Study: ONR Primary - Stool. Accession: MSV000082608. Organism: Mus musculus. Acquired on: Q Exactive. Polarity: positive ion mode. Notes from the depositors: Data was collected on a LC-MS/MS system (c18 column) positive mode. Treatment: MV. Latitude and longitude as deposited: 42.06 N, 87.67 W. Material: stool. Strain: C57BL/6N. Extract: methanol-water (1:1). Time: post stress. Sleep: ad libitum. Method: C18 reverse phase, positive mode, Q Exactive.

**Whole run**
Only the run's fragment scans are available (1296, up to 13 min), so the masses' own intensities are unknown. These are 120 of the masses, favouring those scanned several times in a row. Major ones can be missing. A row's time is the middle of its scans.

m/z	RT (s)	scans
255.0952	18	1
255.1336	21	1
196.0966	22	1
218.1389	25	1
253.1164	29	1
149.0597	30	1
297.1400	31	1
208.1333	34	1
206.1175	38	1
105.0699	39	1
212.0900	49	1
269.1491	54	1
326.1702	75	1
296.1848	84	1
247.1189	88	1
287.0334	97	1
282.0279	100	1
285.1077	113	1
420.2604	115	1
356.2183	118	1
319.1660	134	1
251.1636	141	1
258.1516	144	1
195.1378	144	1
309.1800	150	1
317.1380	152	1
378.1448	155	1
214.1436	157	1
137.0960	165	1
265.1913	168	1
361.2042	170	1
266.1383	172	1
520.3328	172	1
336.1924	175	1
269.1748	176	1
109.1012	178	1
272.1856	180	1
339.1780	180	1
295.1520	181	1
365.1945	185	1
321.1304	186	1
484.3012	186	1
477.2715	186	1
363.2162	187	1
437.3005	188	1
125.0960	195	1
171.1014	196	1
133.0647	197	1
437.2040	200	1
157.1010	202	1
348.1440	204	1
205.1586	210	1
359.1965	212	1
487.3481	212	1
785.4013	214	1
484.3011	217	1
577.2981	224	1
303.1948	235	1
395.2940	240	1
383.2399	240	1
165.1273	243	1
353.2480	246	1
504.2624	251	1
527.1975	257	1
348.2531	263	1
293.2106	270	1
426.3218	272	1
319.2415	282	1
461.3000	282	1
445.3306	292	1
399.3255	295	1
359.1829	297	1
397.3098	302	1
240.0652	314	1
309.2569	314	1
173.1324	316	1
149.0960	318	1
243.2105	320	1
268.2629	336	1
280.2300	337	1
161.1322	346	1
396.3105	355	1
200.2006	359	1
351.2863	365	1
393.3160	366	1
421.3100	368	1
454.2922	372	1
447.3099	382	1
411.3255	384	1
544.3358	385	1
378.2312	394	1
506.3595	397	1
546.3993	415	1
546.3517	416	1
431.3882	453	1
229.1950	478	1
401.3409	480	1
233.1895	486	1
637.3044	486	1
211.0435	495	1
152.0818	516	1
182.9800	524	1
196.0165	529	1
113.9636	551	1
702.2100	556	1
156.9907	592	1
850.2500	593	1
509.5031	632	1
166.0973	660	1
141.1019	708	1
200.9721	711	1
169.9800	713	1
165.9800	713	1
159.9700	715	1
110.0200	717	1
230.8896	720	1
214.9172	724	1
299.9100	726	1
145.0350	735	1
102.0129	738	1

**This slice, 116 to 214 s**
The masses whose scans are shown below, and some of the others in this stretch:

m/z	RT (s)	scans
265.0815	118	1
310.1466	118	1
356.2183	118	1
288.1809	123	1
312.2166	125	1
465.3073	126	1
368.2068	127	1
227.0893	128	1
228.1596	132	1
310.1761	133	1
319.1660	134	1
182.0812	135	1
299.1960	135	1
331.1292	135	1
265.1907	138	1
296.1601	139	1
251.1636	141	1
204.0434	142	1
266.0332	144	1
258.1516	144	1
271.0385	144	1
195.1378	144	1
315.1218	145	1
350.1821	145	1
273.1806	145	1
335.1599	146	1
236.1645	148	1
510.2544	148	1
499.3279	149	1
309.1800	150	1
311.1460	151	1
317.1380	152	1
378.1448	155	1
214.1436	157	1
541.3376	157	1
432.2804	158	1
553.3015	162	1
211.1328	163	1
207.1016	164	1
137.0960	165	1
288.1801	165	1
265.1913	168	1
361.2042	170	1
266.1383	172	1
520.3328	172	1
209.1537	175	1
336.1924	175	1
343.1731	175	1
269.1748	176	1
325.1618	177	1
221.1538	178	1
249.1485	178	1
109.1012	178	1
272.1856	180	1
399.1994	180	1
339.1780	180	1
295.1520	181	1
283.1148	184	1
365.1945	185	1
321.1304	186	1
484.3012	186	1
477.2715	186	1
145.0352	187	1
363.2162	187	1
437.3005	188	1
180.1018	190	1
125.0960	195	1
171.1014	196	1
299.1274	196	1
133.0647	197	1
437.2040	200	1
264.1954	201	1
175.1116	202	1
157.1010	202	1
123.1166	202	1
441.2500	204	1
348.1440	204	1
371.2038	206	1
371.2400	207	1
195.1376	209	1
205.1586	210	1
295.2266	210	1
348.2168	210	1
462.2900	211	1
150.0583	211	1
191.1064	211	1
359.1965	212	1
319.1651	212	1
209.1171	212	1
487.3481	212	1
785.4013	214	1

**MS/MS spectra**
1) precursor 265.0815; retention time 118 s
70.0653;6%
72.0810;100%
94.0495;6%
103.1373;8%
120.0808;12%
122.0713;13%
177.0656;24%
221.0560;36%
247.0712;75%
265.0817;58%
Ion formula probably C12H13N2O5+. Estimated probability 0.64.
Assigned peaks: 265.0817 C12H13N2O5+ precursor; 247.0712 C12H11N2O4+ (loss of H2O); 221.0560 C10H9N2O4+ (loss of C2H4O); 177.0656 C9H9N2O2+ (loss of C3H4O3); 120.0808 C8H10N+ (loss of C4H3NO5); 94.0495 C2H8NO3+ (loss of C10H5NO2); 70.0653 C4H8N+ (loss of C8H5NO5)

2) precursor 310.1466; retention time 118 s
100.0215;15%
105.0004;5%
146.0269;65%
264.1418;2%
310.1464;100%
Ion formula probably C16H24NO3S+. This scan alone may not settle the call. Estimated probability 0.76.
Assigned peaks: 310.1464 C16H24NO3S+ precursor; 146.0269 C5H8NO2S+ (loss of C11H16O); 105.0004 C3H5O2S+; 100.0215 C4H6NS+

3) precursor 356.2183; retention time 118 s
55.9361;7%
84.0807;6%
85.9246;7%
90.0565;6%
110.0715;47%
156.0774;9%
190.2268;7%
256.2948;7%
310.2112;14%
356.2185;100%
Ion formula probably C17H30N3O5+. Estimated probability 0.51.
Chance of each structure for C17H29N3O5 [M+H]+: COC(CCCCCCCC(=O)NC(Cc1cnc[nH]1)C(=O)O)OC (in silico): 13%; something else: 87%
Assigned peaks: 356.2185 C17H30N3O5+ precursor; 310.2112 C16H28N3O3+ (loss of CH2O2); 156.0774 C6H10N3O2+; 110.0715 C5H8N3+; 84.0807 C5H10N+

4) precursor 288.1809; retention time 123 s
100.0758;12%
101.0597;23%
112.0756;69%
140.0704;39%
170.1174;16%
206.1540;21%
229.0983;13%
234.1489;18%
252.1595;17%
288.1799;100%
C14H26NO5+; most likely C14H25NO5 as [M+H]+. No structure assigned. This scan alone may not settle the call. Estimated probability 0.79.
Assigned peaks: 288.1799 C14H26NO5+ precursor; 252.1595 C14H22NO3+ (loss of 2 H2O); 234.1489 C14H20NO2+ (loss of 3 H2O); 206.1540 C13H20NO+; 170.1174 C9H16NO2+ (loss of C5H10O3); 140.0704 C7H10NO2+ (loss of C7H16O3); 112.0756 C6H10NO+ (loss of C8H16O4); 101.0597 C5H9O2+ (loss of C9H17NO3); 100.0758 C5H10NO+ (loss of C9H16O4)

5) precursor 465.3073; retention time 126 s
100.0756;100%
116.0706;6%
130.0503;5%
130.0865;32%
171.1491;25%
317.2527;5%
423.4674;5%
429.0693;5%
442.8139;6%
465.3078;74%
C24H41N4O5+; most likely C24H40N4O5 as [M+H]+. No structure assigned. This scan alone may not settle the call. Estimated probability 0.70.
Assigned peaks: 465.3078 C24H41N4O5+ precursor; 171.1491 C9H19N2O+; 130.0865 C6H12NO2+; 130.0503 C5H8NO3+; 116.0706 C5H10NO2+; 100.0756 C5H10NO+

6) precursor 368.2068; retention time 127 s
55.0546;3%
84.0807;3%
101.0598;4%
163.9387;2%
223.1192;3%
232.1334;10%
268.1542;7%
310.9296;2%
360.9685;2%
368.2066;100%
Small ions: 101.0598 C5H9O2+, 84.0807 C5H10N+, 55.0546 C4H7+. Possible markers: 84.0807 (lysine or pipecolate immonium). Ranked ion formulas (unconfirmed): C19H30NO6+, score 0.44. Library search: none.

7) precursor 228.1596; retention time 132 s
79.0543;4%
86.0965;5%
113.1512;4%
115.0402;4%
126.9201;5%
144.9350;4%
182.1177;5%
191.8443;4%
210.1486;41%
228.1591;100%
Ion formula probably C12H22NO3+. Estimated probability 0.76.
Chance of each structure for C12H21NO3 [M+H]+: 1-(4-hydroxypentyl)-4,4-dimethylpiperidine-2,6-dione, CC(O)CCCN1C(=O)CC(C)(C)CC1=O: 11%; something else: 89%
Assigned peaks: 228.1591 C12H22NO3+ precursor; 210.1486 C12H20NO2+ (loss of H2O); 182.1177 C10H16NO2+ (loss of C2H6O); 86.0965 C5H12N+ (loss of C7H10O3); 79.0543 C6H7+ (loss of C6H15NO3)

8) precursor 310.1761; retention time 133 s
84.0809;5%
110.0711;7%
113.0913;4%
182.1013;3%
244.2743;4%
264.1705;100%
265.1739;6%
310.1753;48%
C15H24N3O4+; most likely C15H23N3O4 as [M+H]+. No structure assigned. Estimated probability 0.73.
Chance of each structure for C15H23N3O4 [M+H]+: CC(=O)CCCCCCC(=O)NC(Cc1cnc[nH]1)C(=O)O (in silico): 7%; CCCCCCCC(=O)C(=O)NC(Cc1cnc[nH]1)C(=O)O (in silico): 5%; O=CCCCCCCCC(=O)NC(Cc1cnc[nH]1)C(=O)O (in silico): 5%; something else: 83%
Assigned peaks: 310.1753 C15H24N3O4+ precursor; 264.1705 C14H22N3O2+ (loss of CH2O2); 110.0711 C5H8N3+; 84.0809 C5H10N+

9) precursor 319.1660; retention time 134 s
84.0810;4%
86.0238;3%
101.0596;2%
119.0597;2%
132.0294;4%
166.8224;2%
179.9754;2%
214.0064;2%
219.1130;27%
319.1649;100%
Ion formula probably C17H23N2O4+. Estimated probability 0.67.
Assigned peaks: 319.1649 C17H23N2O4+ precursor; 219.1130 C12H15N2O2+ (loss of C5H8O2); 132.0294 C4H6NO4+ (loss of C13H17N); 119.0597 C7H7N2+; 101.0596 C5H9O2+; 86.0238 C3H4NO2+; 84.0810 C5H10N+

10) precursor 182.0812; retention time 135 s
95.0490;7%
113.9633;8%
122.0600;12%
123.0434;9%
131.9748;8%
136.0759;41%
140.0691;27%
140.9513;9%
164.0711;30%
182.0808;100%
C9H12NO3+; most likely C9H11NO3 as [M+H]+. No structure assigned. Estimated probability 0.86.
Assigned peaks: 182.0808 C9H12NO3+ precursor; 164.0711 C9H10NO2+ (loss of H2O); 136.0759 C8H10NO+ (loss of CH2O2); 123.0434 C7H7O2+ (loss of C2H5NO); 122.0600 C7H8NO+ (loss of C2H4O2); 95.0490 C6H7O+ (loss of C3H5NO2)

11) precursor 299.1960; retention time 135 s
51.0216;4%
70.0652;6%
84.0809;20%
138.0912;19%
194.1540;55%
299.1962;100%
Ion formula probably C15H27N2O4+. Estimated probability 0.89.
Assigned peaks: 299.1962 C15H27N2O4+ precursor; 194.1540 C12H20NO+ (loss of C3H7NO3); 138.0912 C8H12NO+ (loss of C7H15NO3); 84.0809 C5H10N+; 70.0652 C4H8N+

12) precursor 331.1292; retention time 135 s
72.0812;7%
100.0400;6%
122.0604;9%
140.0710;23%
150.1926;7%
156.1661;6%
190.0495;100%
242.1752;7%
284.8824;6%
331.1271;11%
Small ions: 140.0710 C7H10NO2+, 122.0604 C7H8NO+, 72.0812 C4H10N+. Ranked ion formulas (unconfirmed): C17H19N2O5+, score 0.28. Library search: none.

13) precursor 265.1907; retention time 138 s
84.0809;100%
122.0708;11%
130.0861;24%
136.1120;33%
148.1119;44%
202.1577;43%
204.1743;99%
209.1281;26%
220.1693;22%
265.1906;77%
Ion formula probably C15H25N2O2+. Estimated probability 0.79.
Assigned peaks: 265.1906 C15H25N2O2+ precursor; 220.1693 C14H22NO+ (loss of CH3NO); 209.1281 C11H17N2O2+ (loss of C4H8); 204.1743 C14H22N+ (loss of CH3NO2); 148.1119 C10H14N+ (loss of C5H11NO2); 136.1120 C9H14N+ (loss of C6H11NO2); 130.0861 C6H12NO2+ (loss of C9H13N); 84.0809 C5H10N+ (loss of C10H15NO2)

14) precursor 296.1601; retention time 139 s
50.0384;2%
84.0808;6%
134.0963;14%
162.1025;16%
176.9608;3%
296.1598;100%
Ion formula C14H22N3O4+; adduct and structure open. This scan alone may not settle the call. Estimated probability 0.91.
Chance of each structure for C14H18N2O4 [M+NH4]+: tyrosyl-proline, NC(Cc1ccc(O)cc1)C(=O)N1CCCC1C(=O)O: 12%; prolyltyrosine, O=C(O)C(Cc1ccc(O)cc1)NC(=O)C1CCCN1: 4%; something else: 84%
Assigned peaks: 296.1598 C14H22N3O4+ precursor; 162.1025 C9H12N3+ (loss of C5H10O4); 134.0963 C9H12N+ (loss of C5H10N2O4); 84.0808 C5H10N+

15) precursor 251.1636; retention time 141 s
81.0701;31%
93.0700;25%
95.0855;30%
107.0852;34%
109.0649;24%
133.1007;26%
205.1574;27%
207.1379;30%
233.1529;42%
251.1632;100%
Neutral losses: H2O to 233.1529, CH2O2 to 205.1574. Small ions: 133.1007 C10H13+, 109.0649 C7H9O+, 107.0852 C8H11+, 95.0855 C7H11+, 93.0700 C7H9+, 81.0701 C6H9+. No formula scored well. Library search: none.

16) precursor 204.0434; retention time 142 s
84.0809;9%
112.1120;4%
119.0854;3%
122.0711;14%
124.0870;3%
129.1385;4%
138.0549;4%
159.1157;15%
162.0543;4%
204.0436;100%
Ion formula probably C6H10N3O3S+. This scan alone may not settle the call.

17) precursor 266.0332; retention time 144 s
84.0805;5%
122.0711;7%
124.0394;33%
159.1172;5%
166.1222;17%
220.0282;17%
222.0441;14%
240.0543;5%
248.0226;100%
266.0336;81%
Neutral losses: H2O to 248.0226, CO2 to 222.0441, CH2O2 to 220.0282. Small ions: 124.0394 C6H6NO2+, 122.0711 C6H8N3+. No formula scored well. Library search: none.

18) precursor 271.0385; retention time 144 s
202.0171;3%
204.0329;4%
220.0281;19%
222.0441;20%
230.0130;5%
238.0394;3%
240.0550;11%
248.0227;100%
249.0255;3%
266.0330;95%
Reads as metal adduct ion. Estimated probability 0.66.

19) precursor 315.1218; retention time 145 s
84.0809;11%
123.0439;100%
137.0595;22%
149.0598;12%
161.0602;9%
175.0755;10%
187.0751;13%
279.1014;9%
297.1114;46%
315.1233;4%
Neutral losses: H2O to 297.1114. Small ions: 123.0439 C7H7O2+, 84.0809 C5H10N+. No formula scored well. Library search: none.

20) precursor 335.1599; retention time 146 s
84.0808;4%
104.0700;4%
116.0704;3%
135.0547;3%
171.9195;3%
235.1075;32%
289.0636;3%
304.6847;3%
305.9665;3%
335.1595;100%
C17H23N2O5+; most likely C17H22N2O5 as [M+H]+. No structure assigned. Estimated probability 0.76.
Assigned peaks: 335.1595 C17H23N2O5+ precursor; 235.1075 C12H15N2O3+ (loss of C5H8O2); 135.0547 C7H7N2O+; 116.0704 C5H10NO2+; 104.0700 C4H10NO2+; 84.0808 C5H10N+

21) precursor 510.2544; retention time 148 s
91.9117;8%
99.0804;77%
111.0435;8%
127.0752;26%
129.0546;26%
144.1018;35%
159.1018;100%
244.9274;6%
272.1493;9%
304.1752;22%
Ranked ion formulas (unconfirmed): C22H40NO12+, score 0.81. If C22H40NO12+: fragments: 304.1752 C14H26NO6+, 272.1493 C13H22NO5+, 159.1018 C8H15O3+, 129.0546 C6H9O3+, 127.0752 C7H11O2+, 111.0435 C6H7O2+, 99.0804 C6H11O+. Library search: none.

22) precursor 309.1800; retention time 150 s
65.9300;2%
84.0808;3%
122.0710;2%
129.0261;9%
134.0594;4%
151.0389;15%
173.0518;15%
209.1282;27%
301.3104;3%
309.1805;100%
Ion formula probably C16H25N2O4+. This scan alone may not settle the call. Estimated probability 0.73.
Assigned peaks: 309.1805 C16H25N2O4+ precursor; 209.1282 C11H17N2O2+ (loss of C5H8O2); 151.0389 C8H7O3+ (loss of C8H18N2O); 134.0594 C8H8NO+ (loss of C8H17NO3); 84.0808 C5H10N+

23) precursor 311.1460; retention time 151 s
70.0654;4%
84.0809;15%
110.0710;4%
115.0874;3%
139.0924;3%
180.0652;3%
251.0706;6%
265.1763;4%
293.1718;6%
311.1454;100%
Small ions: 110.0710 C5H8N3+, 84.0809 C5H10N+, 70.0654 C4H8N+. Possible markers: 110.0710 (histidine immonium), 84.0809 (lysine or pipecolate immonium), 70.0654 (proline immonium). No formula scored well. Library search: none.

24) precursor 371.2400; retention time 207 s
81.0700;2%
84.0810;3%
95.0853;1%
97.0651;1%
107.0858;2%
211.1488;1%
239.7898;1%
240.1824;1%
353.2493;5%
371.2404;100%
Small ions: 107.0858 C8H11+, 97.0651 C6H9O+, 95.0853 C7H11+, 84.0810 C5H10N+, 81.0700 C6H9+. Possible markers: 84.0810 (lysine or pipecolate immonium). No formula scored well. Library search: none.

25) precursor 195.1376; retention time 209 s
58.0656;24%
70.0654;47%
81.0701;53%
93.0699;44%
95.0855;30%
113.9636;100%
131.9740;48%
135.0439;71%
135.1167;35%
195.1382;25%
Neutral losses: C2H4O2 to 135.1167. Small ions: 135.1167 C10H15+, 95.0855 C7H11+, 93.0699 C7H9+, 81.0701 C6H9+, 58.0656 C3H8N+. No formula scored well. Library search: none.

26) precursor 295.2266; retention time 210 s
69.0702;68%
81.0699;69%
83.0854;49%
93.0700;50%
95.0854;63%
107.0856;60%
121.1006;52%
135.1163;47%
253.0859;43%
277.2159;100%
Ion formula C18H31O3+; adduct and structure open. Estimated probability 1.00.
Assigned peaks: 277.2159 C18H29O2+ (loss of H2O); 135.1163 C10H15+ (loss of C8H16O3); 121.1006 C9H13+ (loss of C9H18O3); 107.0856 C8H11+ (loss of C10H20O3); 95.0854 C7H11+; 93.0700 C7H9+; 83.0854 C6H11+; 81.0699 C6H9+; 69.0702 C5H9+

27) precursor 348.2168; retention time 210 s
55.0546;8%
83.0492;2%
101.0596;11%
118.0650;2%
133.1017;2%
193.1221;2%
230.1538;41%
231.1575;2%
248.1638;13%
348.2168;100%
Ion formula probably C20H30NO4+. Estimated probability 0.89.
Assigned peaks: 348.2168 C20H30NO4+ precursor; 248.1638 C15H22NO2+ (loss of C5H8O2); 230.1538 C15H20NO+ (loss of C5H10O3); 193.1221 C12H17O2+ (loss of C8H13NO2); 133.1017 C10H13+; 118.0650 C8H8N+; 101.0596 C5H9O2+; 83.0492 C5H7O+; 55.0546 C4H7+

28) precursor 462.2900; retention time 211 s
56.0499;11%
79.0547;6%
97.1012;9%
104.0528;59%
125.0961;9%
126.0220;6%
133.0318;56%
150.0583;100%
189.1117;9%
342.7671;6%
Ion formula probably C23H44NO6S+. Estimated probability 0.72.
Assigned peaks: 189.1117 C9H17O4+; 150.0583 C5H12NO2S+; 133.0318 C5H9O2S+; 126.0220 C2H8NO3S+; 125.0961 C8H13O+; 104.0528 C4H10NS+; 97.1012 C7H13+; 79.0547 C6H7+; 56.0499 C3H6N+

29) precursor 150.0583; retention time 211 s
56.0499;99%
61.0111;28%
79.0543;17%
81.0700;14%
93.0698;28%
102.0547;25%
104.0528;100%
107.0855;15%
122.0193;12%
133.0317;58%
Methionine, CSCCC(N)C(=O)O; C5H11NO2S, [M+H]+. No standard was run. Estimated probability 0.98.
Chance of each structure for C5H11NO2S [M+H]+: Methionine, CSCCC(N)C(=O)O: 98%; something else: 2%
Assigned peaks: 133.0317 C5H9O2S+ (loss of NH3); 104.0528 C4H10NS+ (loss of CH2O2); 102.0547 C4H8NO2+ (loss of CH4S); 61.0111 C2H5S+ (loss of C3H7NO2); 56.0499 C3H6N+ (loss of C2H6O2S)

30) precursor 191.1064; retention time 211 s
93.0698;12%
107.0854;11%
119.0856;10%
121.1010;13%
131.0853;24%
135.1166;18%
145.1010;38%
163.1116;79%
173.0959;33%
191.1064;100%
Ion formula C12H15O2+; adduct and structure open. Estimated probability 1.00.
Assigned peaks: 191.1064 C12H15O2+ precursor; 173.0959 C12H13O+ (loss of H2O); 163.1116 C11H15O+ (loss of CO); 145.1010 C11H13+ (loss of CH2O2); 135.1166 C10H15+ (loss of C2O2); 131.0853 C10H11+ (loss of C2H4O2); 121.1010 C9H13+ (loss of C3H2O2); 119.0856 C9H11+ (loss of C3H4O2); 107.0854 C8H11+ (loss of C4H4O2); 93.0698 C7H9+ (loss of C5H6O2)

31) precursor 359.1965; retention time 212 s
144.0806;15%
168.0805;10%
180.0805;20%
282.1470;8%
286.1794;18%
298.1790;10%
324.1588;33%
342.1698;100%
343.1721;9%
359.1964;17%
C20H27N2O4+; most likely C20H26N2O4 as [M+H]+. No structure assigned. Estimated probability 0.90.
Chance of each structure for C20H26N2O4 [M+H]+: O=C(O)CCCCCCCC1NC(C(=O)O)Cc2c1[nH]c1ccccc21 (in silico): 17%; something else: 83%
Assigned peaks: 359.1964 C20H27N2O4+ precursor; 342.1698 C20H24NO4+ (loss of NH3); 324.1588 C20H22NO3+ (loss of H2O + NH3); 298.1790 C19H24NO2+ (loss of CH3NO2); 286.1794 C18H24NO2+ (loss of C2H3NO2); 180.0805 C13H10N+ (loss of C7H17NO4); 168.0805 C12H10N+ (loss of C8H17NO4); 144.0806 C10H10N+

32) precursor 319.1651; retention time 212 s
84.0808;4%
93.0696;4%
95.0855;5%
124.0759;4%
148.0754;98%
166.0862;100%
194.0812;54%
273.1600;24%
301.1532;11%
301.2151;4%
C17H23N2O4+; most likely C17H22N2O4 as [M+H]+. No structure assigned. Estimated probability 0.94.
Assigned peaks: 301.1532 C17H21N2O3+ (loss of H2O); 273.1600 C16H21N2O2+ (loss of CH2O2); 194.0812 C10H12NO3+ (loss of C7H11NO); 166.0862 C9H12NO2+ (loss of C8H11NO2); 148.0754 C9H10NO+ (loss of C8H13NO3); 124.0759 C7H10NO+ (loss of C10H13NO3); 95.0855 C7H11+

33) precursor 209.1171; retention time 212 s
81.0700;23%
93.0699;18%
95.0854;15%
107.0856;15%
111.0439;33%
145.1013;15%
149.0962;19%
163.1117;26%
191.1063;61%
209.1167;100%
Ion formula C12H17O3+; adduct and structure open. Estimated probability 1.00.
Assigned peaks: 209.1167 C12H17O3+ precursor; 191.1063 C12H15O2+ (loss of H2O); 163.1117 C11H15O+ (loss of CH2O2); 149.0962 C10H13O+ (loss of C2H4O2); 145.1013 C11H13+ (loss of CH2O2 + H2O); 111.0439 C6H7O2+ (loss of C6H10O); 107.0856 C8H11+ (loss of C4H6O3); 95.0854 C7H11+ (loss of C5H6O3); 93.0699 C7H9+ (loss of C5H8O3); 81.0700 C6H9+ (loss of C6H8O3)

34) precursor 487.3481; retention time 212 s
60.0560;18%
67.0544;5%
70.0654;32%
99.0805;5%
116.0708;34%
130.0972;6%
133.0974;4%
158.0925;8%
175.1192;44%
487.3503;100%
Small ions: 158.0925 C6H12N3O2+, 133.0974 C5H13N2O2+, 130.0972 C5H12N3O+, 116.0708 C5H10NO2+, 99.0805 C6H11O+, 70.0654 C4H8N+, 67.0544 C5H7+. Possible markers: 70.0654 (proline immonium). Ranked ion formulas (unconfirmed): C24H47N4O6+, score 0.26. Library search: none.

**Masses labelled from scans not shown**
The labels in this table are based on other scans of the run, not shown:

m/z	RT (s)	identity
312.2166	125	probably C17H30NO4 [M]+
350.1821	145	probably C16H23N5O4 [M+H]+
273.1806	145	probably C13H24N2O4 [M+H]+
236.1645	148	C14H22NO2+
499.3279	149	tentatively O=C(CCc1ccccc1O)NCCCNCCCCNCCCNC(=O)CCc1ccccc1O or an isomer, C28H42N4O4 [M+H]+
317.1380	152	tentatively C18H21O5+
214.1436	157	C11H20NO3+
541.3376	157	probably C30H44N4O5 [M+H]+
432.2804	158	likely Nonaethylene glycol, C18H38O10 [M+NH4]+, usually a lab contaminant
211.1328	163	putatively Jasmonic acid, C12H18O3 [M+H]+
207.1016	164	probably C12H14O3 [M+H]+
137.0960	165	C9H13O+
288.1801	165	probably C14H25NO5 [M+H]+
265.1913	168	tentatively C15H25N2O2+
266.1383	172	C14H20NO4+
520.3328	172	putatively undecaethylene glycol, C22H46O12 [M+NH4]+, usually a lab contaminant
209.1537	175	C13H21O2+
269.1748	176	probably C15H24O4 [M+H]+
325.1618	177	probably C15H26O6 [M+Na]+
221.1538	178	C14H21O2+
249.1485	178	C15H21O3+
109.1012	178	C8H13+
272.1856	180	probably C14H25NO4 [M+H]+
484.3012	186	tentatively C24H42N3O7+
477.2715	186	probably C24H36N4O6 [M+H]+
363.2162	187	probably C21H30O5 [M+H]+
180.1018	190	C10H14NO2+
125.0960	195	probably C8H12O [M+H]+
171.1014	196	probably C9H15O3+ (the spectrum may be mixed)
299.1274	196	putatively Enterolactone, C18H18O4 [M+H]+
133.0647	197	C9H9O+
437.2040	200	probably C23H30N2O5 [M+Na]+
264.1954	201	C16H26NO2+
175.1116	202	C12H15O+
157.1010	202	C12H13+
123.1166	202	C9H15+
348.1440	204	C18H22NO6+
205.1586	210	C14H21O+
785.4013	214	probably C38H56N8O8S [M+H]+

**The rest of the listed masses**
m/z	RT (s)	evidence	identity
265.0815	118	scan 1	tentatively C12H13N2O5+
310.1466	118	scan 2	tentatively C16H24NO3S+
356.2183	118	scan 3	tentatively C17H30N3O5+
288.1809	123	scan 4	probably C14H25NO5 [M+H]+
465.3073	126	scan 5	probably C24H40N4O5 [M+H]+
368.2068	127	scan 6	not assigned
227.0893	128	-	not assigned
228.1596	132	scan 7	tentatively C12H22NO3+
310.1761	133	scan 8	probably C15H23N3O4 [M+H]+
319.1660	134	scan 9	tentatively C17H23N2O4+
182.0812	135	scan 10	probably C9H11NO3 [M+H]+
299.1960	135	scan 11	tentatively C15H27N2O4+
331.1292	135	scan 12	not assigned
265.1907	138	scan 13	tentatively C15H25N2O2+
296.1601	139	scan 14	probably C14H22N3O4+
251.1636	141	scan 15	not assigned
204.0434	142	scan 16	tentatively C6H10N3O3S+
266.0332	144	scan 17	not assigned
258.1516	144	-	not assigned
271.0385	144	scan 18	probably a metal adduct ion
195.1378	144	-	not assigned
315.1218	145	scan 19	not assigned
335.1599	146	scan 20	probably C17H22N2O5 [M+H]+
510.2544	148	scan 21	not assigned
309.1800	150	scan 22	tentatively C16H25N2O4+
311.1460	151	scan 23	not assigned
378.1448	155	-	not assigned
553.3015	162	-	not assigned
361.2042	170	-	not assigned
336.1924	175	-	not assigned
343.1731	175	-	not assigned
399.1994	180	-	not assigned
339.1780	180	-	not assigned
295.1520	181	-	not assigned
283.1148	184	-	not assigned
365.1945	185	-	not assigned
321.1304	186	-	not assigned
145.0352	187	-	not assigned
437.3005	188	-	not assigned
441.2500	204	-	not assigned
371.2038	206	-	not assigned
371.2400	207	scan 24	not assigned
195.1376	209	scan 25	not assigned
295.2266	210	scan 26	C18H31O3+
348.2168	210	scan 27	tentatively C20H30NO4+
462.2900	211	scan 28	tentatively C23H44NO6S+
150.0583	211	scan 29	Methionine, C5H11NO2S [M+H]+
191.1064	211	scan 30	C12H15O2+
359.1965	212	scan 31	probably C20H26N2O4 [M+H]+
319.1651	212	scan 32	probably C17H22N2O4 [M+H]+
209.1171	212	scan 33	C12H17O3+
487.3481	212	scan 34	not assigned